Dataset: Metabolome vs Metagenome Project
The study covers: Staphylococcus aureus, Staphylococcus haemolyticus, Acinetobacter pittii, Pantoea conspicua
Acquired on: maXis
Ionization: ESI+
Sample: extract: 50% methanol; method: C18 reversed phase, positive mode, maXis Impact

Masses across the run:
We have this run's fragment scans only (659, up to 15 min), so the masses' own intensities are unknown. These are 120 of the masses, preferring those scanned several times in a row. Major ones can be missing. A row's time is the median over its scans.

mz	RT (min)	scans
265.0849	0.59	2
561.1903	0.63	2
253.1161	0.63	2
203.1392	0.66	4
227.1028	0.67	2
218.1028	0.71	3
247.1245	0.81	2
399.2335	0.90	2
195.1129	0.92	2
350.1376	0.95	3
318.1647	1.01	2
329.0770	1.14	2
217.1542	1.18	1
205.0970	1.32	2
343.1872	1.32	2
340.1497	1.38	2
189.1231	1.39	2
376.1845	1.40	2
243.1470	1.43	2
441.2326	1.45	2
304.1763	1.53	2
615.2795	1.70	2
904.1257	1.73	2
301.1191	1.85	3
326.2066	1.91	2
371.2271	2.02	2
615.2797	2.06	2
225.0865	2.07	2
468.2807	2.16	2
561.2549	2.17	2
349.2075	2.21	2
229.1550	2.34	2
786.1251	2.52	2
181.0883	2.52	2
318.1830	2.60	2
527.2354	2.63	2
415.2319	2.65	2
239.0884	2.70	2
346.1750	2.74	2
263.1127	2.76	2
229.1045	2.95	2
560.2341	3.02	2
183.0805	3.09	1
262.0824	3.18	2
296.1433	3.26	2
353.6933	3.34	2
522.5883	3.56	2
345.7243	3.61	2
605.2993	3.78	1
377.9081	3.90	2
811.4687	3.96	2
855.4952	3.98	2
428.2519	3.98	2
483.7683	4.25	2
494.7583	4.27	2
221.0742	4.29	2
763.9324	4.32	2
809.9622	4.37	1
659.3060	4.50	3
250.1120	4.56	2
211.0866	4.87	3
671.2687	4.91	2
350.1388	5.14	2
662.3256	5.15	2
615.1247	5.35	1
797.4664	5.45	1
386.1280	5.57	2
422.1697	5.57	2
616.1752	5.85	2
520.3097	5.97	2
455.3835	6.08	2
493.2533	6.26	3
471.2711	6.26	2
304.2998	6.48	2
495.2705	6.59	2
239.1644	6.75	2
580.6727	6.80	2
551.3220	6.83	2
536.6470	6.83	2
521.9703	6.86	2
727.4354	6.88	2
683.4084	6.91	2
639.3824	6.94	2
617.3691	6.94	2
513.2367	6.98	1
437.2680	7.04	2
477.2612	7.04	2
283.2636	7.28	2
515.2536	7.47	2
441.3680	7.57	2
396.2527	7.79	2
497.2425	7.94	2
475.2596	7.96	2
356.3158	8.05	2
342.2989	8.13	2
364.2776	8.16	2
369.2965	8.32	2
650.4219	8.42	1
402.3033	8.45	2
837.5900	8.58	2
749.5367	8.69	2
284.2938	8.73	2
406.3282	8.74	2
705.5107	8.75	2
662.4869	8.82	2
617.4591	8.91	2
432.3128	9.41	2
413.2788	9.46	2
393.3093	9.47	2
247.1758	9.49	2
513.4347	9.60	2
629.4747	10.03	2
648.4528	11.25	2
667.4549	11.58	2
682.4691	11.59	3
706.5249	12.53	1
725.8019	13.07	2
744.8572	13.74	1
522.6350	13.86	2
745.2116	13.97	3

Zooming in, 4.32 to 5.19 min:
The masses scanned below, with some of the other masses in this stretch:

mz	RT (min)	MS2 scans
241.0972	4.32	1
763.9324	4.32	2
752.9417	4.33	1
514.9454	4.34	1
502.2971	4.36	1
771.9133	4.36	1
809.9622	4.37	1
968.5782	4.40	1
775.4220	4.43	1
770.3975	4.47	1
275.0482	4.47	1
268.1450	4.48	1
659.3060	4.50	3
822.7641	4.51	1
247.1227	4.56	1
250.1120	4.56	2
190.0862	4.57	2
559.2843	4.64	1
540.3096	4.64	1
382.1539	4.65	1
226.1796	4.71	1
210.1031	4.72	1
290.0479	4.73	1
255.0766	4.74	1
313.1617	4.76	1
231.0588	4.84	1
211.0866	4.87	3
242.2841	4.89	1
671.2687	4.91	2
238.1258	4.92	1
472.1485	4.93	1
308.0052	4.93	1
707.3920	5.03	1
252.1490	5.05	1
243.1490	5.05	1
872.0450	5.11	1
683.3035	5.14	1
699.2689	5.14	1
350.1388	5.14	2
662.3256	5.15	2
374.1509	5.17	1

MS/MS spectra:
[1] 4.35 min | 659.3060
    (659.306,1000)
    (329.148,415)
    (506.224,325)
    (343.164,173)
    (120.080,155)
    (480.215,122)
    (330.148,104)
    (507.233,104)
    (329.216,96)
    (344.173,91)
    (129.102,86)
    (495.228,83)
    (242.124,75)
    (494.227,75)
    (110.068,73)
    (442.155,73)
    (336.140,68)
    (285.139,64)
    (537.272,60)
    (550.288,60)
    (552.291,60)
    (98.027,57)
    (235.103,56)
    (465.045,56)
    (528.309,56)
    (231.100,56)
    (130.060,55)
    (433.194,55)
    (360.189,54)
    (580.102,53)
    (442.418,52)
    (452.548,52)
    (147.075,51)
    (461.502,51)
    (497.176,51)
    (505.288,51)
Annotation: Fragments with one fitting formula: 120.080 C8H10N+. Possible markers: 120.080 (phenylalanine immonium). No confident formula. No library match.

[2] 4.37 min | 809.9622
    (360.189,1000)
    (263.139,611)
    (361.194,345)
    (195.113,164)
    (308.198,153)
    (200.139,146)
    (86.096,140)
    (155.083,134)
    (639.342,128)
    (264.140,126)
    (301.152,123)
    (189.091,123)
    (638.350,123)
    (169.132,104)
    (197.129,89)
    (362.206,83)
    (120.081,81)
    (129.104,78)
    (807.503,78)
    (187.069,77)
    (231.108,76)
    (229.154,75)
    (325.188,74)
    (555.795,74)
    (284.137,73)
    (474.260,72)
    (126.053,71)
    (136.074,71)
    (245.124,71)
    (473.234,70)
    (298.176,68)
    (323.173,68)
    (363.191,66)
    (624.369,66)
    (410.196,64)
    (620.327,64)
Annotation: Fragments with one fitting formula: 120.081 C8H10N+, 86.096 C5H12N+. No confident formula. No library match.

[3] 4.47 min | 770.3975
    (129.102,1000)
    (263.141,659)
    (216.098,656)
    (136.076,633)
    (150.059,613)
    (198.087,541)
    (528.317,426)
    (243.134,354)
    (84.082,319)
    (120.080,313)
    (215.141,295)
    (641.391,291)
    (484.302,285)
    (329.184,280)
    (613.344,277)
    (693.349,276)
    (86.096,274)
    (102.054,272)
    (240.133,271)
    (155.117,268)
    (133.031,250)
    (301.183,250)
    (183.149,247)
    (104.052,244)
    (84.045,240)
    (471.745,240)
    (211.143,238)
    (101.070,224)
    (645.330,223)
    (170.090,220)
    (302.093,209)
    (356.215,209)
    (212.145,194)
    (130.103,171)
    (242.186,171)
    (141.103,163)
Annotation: Fragments with one fitting formula: 141.103 C7H13N2O+, 136.076 C8H10NO+, 120.080 C8H10N+, 102.054 C4H8NO2+, 101.070 C4H9N2O+, 86.096 C5H12N+, 84.045 C4H6NO+. Possible markers: 136.076 (tyrosine immonium), 120.080 (phenylalanine immonium), 86.096 (leucine or isoleucine immonium). No confident formula. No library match.

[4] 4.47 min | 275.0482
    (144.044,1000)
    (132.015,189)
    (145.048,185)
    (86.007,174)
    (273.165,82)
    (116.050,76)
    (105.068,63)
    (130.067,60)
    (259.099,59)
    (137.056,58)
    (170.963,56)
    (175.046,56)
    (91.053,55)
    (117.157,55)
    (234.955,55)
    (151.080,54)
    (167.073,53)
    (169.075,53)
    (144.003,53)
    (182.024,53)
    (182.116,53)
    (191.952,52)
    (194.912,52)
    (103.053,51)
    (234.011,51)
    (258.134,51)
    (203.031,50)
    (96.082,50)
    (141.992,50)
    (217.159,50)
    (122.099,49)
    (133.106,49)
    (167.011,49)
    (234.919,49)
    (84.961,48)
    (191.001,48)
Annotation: Tentative composition C13H11N2O3S+.
Possible structures for C13H10N2O3S [M+H]+ (probability):
Indolokine A4, O=C(C1=NC(C(=O)O)CS1)c1c[nH]c2ccccc12: 0.37
other: 0.63
Peaks:
86.007 C3H4NS+
91.053 C7H7+
116.050 C8H6N+
144.044 C9H6NO+
169.075 C11H9N2+

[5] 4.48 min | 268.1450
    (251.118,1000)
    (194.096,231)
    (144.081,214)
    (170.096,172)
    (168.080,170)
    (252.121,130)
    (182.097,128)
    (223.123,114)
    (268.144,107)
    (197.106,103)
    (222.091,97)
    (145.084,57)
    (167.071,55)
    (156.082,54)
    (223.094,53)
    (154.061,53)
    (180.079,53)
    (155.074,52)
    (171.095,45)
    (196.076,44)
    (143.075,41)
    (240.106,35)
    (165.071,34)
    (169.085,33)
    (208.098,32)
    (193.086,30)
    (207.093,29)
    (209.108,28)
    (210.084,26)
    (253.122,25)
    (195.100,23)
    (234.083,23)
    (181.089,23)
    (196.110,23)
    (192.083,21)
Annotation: Likely formula C16H17N3O ([M+H]+, ion C16H18N3O+).
Possible structures for C16H17N3O [M+H]+ (probability):
NC(=O)C1=CN2CCc3c([nH]c4ccccc34)C2CC1 (in silico): 0.15
other: 0.85
Peaks:
144.081 C10H10N+
168.080 C12H10N+
170.096 C12H12N+
182.097 C13H12N+
194.096 C14H12N+
196.076 C13H10NO+
197.106 C13H13N2+
222.091 C15H12NO+
223.123 C15H15N2+
251.118 C16H15N2O+

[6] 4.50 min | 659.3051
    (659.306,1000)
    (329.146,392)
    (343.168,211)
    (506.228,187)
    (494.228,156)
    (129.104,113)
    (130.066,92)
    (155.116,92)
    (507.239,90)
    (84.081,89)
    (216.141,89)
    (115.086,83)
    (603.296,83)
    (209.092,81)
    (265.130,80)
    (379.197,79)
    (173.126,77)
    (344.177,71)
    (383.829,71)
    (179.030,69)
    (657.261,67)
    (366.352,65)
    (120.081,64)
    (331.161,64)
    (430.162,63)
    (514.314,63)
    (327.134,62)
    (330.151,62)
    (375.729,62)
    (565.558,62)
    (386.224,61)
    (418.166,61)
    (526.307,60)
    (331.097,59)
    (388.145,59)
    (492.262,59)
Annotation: Fragments with one fitting formula: 130.066 C9H8N+, 120.081 C8H10N+, 115.086 C5H11N2O+, 84.081 C5H10N+. Possible markers: 130.066 (indole methylene), 120.081 (phenylalanine immonium), 84.081 (lysine or pipecolate immonium). No confident formula. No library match.

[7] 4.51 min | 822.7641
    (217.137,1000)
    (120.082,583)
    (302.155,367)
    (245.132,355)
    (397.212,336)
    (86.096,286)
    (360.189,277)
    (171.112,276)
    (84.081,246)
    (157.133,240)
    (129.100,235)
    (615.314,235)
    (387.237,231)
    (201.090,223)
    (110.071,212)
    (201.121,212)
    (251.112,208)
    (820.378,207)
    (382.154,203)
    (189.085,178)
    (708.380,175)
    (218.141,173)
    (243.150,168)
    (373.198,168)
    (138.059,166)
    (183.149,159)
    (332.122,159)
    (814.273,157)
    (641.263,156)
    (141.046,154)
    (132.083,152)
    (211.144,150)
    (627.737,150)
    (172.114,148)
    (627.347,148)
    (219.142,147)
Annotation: Fragments with one fitting formula: 86.096 C5H12N+, 84.081 C5H10N+. Possible markers: 86.096 (leucine or isoleucine immonium), 84.081 (lysine or pipecolate immonium). No confident formula. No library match.

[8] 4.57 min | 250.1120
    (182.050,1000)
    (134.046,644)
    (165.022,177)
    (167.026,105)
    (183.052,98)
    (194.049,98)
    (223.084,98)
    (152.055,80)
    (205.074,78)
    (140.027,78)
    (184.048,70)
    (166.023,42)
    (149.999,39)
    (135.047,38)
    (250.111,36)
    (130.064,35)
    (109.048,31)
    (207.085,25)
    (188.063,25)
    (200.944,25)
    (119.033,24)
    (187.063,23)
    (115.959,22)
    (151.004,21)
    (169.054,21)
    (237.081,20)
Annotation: Likely formula C11H15N5S ([M+H]+, ion C11H16N5S+).
Possible structures for C11H15N5S [M+H]+ (probability):
N-(3-methylbut-2-enyl)-2-methylsulfanyl-7H-purin-6-amine, CSc1nc(NCC=C(C)C)c2[nH]cnc2n1: 0.34
other: 0.66
Peaks:
134.046 C5H4N5+
140.027 C5H6N3S+
165.022 C6H5N4S+
167.026 C5H5N5S+•
182.050 C6H8N5S+
194.049 C7H8N5S+
250.111 C11H16N5S+ (precursor)

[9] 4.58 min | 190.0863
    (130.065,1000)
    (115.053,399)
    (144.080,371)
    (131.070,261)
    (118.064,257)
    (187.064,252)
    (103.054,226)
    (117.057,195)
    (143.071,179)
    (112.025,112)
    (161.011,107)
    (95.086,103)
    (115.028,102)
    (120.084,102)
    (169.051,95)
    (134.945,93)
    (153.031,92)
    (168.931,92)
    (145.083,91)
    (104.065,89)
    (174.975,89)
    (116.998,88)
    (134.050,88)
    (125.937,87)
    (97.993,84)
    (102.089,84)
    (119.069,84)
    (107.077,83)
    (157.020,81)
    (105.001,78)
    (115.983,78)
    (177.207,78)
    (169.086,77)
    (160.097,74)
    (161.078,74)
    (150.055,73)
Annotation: Likely formula C11H11NO2 ([M+H]+, ion C11H12NO2+).

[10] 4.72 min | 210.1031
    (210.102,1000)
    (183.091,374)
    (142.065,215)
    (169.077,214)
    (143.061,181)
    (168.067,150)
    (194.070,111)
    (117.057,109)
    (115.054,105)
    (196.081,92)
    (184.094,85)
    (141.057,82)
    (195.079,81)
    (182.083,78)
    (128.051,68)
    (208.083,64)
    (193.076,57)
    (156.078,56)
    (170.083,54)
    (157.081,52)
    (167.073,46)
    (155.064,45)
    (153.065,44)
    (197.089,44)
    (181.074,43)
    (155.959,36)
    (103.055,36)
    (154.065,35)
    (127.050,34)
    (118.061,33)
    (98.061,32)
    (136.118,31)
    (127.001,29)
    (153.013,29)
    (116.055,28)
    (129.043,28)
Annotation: Tentative composition C13H12N3+.
Peaks:
103.055 C8H7+
115.054 C9H7+
117.057 C8H7N+•
141.057 C10H7N+•
142.065 C10H8N+
143.061 C9H7N2+
154.065 C11H8N+
167.073 C12H9N+•
169.077 C11H9N2+
182.083 C12H10N2+•
183.091 C12H11N2+
193.076 C13H9N2+
194.070 C12H8N3+
195.079 C12H9N3+•
210.102 C13H12N3+ (precursor)

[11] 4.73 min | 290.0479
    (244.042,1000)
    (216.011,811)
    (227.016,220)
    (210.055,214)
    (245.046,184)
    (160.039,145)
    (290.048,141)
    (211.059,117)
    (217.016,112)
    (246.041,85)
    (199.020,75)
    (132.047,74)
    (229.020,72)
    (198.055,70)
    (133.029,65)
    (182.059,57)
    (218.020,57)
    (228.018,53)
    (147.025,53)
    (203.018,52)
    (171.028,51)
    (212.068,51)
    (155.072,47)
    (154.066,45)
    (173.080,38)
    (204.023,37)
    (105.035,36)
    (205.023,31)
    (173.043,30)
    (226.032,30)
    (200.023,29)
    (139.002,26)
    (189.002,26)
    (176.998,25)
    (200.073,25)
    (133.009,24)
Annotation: Likely formula C14H11NO4S ([M+H]+, ion C14H12NO4S+).
Possible structures for C14H11NO4S [M+H]+ (probability):
O=C1C2=C(SCCC(C(=O)O)N2)C(=O)c2ccccc21 (in silico): 0.20
other: 0.80
Peaks:
133.029 C8H5O2+
154.066 C11H8N+
160.039 C9H6NO2+
182.059 C12H8NO+
198.055 C12H8NO2+
199.020 C12H7OS+
210.055 C13H8NO2+
216.011 C11H6NO2S+
227.016 C13H7O2S+
244.042 C13H10NO2S+
290.048 C14H12NO4S+ (precursor)

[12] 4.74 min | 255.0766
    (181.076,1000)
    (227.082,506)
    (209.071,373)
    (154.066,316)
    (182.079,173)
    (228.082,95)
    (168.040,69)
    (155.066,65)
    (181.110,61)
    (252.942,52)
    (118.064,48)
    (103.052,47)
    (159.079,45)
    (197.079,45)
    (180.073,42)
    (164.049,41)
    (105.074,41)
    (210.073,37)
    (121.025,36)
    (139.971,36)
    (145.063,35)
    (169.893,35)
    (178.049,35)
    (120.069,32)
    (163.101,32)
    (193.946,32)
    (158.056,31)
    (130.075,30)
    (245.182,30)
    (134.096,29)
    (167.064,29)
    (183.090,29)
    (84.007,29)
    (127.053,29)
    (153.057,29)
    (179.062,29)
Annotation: Likely formula C14H10N2O3 ([M+H]+, ion C14H11N2O3+).
Possible structures for C14H10N2O3 [M+H]+ (probability):
9H-Pyrido(3,4-b)indole-3-carboxylic acid, 1-acetyl-, CC(=O)c1nc(C(=O)O)cc2c1[nH]c1ccccc12: 0.15
O=C(O)c1cc2c([nH]c3ccccc32)c(C=CO)n1 (in silico): 0.10
other: 0.75
Peaks:
118.064 C8H8N+
154.066 C11H8N+
181.076 C12H9N2+
209.071 C13H9N2O+
227.082 C13H11N2O2+

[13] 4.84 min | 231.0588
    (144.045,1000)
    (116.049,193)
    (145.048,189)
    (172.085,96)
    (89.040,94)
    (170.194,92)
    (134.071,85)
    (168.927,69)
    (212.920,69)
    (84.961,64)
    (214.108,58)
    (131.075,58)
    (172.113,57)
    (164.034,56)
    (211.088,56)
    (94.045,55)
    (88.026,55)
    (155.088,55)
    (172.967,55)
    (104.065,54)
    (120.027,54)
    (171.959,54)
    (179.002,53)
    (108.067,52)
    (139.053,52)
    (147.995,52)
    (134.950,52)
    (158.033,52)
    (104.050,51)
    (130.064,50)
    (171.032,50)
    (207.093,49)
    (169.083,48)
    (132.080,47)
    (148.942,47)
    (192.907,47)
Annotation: Tentative composition C12H11N2OS+.
Possible structures for C12H10N2OS [M+H]+ (probability):
3-(4,5-dihydro-1,3-thiazole-2-carbonyl)-1H-indole, O=C(C1=NCCS1)c1c[nH]c2ccccc12: 0.15
other: 0.85
Peaks:
104.050 C7H6N+
116.049 C8H6N+
132.080 C9H10N+
139.053 C11H7+
144.045 C9H6NO+

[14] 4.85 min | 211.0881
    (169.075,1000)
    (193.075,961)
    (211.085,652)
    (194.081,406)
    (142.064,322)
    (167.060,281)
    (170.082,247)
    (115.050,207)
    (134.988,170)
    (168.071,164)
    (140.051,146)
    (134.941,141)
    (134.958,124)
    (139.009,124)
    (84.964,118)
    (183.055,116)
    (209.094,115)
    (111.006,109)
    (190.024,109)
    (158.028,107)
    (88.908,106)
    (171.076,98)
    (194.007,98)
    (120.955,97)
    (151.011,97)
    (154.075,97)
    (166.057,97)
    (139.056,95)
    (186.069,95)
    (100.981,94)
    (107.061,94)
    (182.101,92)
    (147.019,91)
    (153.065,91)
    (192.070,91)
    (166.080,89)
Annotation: Likely 1-acetyl beta carboline, CC(=O)c1nccc2c1[nH]c1ccccc12 (C13H10N2O, [M+H]+). A better scan would help confirm this.
Possible structures for C13H10N2O [M+H]+ (probability):
1-acetyl beta carboline, CC(=O)c1nccc2c1[nH]c1ccccc12: 0.87
other: 0.13
Peaks:
107.061 C6H7N2+
142.064 C10H8N+
167.060 C11H7N2+
169.075 C11H9N2+
183.055 C11H7N2O+
193.075 C13H9N2+
211.085 C13H11N2O+ (precursor)

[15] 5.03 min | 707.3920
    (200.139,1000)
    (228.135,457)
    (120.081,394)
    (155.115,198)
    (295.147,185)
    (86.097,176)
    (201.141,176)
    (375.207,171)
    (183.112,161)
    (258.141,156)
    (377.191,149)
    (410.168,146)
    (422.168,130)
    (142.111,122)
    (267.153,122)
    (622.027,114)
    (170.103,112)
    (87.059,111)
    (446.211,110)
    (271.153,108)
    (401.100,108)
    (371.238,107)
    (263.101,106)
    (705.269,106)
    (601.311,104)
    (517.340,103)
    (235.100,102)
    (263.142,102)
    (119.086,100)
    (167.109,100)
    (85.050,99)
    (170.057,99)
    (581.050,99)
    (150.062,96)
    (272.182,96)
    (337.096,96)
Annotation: Fragments with one fitting formula: 170.103 C6H12N5O+, 120.081 C8H10N+, 119.086 C9H11+, 86.097 C5H12N+. Possible markers: 120.081 (phenylalanine immonium), 86.097 (leucine or isoleucine immonium). No confident formula. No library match.

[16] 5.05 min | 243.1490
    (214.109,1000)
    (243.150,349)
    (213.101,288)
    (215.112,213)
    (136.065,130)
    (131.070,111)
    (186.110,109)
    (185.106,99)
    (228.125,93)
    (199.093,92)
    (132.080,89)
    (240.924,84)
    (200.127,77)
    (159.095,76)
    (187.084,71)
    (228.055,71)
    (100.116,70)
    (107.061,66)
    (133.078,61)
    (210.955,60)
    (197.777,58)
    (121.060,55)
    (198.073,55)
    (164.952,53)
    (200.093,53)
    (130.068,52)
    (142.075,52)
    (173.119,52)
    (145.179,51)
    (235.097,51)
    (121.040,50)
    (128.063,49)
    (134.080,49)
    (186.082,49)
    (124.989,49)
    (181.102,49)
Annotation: Tentative composition C15H19N2O+.
Peaks:
107.061 C6H7N2+
121.040 C6H5N2O+
132.080 C9H10N+
185.106 C12H13N2+
213.101 C13H13N2O+
214.109 C13H14N2O+•
243.150 C15H19N2O+ (precursor)

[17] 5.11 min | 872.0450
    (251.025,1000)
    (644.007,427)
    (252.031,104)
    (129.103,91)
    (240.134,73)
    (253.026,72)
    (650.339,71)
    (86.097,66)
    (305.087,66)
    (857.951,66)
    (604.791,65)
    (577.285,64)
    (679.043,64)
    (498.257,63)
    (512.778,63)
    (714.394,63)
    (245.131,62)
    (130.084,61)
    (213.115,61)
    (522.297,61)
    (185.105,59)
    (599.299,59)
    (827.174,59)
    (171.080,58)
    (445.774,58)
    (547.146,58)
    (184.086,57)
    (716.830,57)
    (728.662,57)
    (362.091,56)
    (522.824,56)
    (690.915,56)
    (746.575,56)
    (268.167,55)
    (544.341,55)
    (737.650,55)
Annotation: Fragments with one fitting formula: 129.103 C6H13N2O+, 86.097 C5H12N+. No confident formula. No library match.

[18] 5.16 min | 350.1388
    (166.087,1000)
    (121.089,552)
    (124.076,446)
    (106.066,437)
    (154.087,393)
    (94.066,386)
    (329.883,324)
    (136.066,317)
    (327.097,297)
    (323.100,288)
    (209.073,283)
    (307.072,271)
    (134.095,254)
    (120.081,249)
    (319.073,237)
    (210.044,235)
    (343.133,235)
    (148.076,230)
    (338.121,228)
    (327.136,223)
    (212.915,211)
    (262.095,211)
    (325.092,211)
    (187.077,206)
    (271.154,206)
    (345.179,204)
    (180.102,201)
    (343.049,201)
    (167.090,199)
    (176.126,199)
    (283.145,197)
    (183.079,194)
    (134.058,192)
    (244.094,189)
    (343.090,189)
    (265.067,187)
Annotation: Fragments with one fitting formula: 166.087 C9H12NO2+, 124.076 C7H10NO+, 120.081 C8H10N+, 106.066 C7H8N+, 94.066 C6H8N+. Possible markers: 120.081 (phenylalanine immonium). No confident formula. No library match.

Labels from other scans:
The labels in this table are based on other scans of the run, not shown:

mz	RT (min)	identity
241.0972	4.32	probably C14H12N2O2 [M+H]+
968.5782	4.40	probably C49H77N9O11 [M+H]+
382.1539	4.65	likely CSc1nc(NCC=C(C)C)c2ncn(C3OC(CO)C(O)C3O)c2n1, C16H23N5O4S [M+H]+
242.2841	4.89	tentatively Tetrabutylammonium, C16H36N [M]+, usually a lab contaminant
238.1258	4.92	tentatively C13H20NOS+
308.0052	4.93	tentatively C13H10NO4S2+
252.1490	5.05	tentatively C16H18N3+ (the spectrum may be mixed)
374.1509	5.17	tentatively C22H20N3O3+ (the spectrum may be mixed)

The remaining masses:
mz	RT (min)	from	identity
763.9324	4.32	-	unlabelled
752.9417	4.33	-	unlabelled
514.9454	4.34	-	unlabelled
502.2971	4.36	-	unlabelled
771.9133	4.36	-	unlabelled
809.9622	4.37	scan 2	unlabelled
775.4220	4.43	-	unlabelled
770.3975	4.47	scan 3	unlabelled
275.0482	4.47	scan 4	tentatively C13H11N2O3S+
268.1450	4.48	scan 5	probably C16H17N3O [M+H]+
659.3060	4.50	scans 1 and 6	unlabelled
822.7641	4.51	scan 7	unlabelled
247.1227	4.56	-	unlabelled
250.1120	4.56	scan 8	probably C11H15N5S [M+H]+
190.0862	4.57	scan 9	probably C11H11NO2 [M+H]+
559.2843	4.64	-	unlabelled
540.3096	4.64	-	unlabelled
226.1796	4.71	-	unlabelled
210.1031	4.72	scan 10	tentatively C13H12N3+
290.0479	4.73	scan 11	probably C14H11NO4S [M+H]+
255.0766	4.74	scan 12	probably C14H10N2O3 [M+H]+
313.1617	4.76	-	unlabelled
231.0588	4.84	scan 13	tentatively C12H11N2OS+
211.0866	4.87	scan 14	likely 1-acetyl beta carboline, C13H10N2O [M+H]+
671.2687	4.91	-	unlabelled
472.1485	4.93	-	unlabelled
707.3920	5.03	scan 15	unlabelled
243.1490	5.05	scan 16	tentatively C15H19N2O+
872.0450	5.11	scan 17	unlabelled
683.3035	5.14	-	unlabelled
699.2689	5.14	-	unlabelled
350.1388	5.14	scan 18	unlabelled
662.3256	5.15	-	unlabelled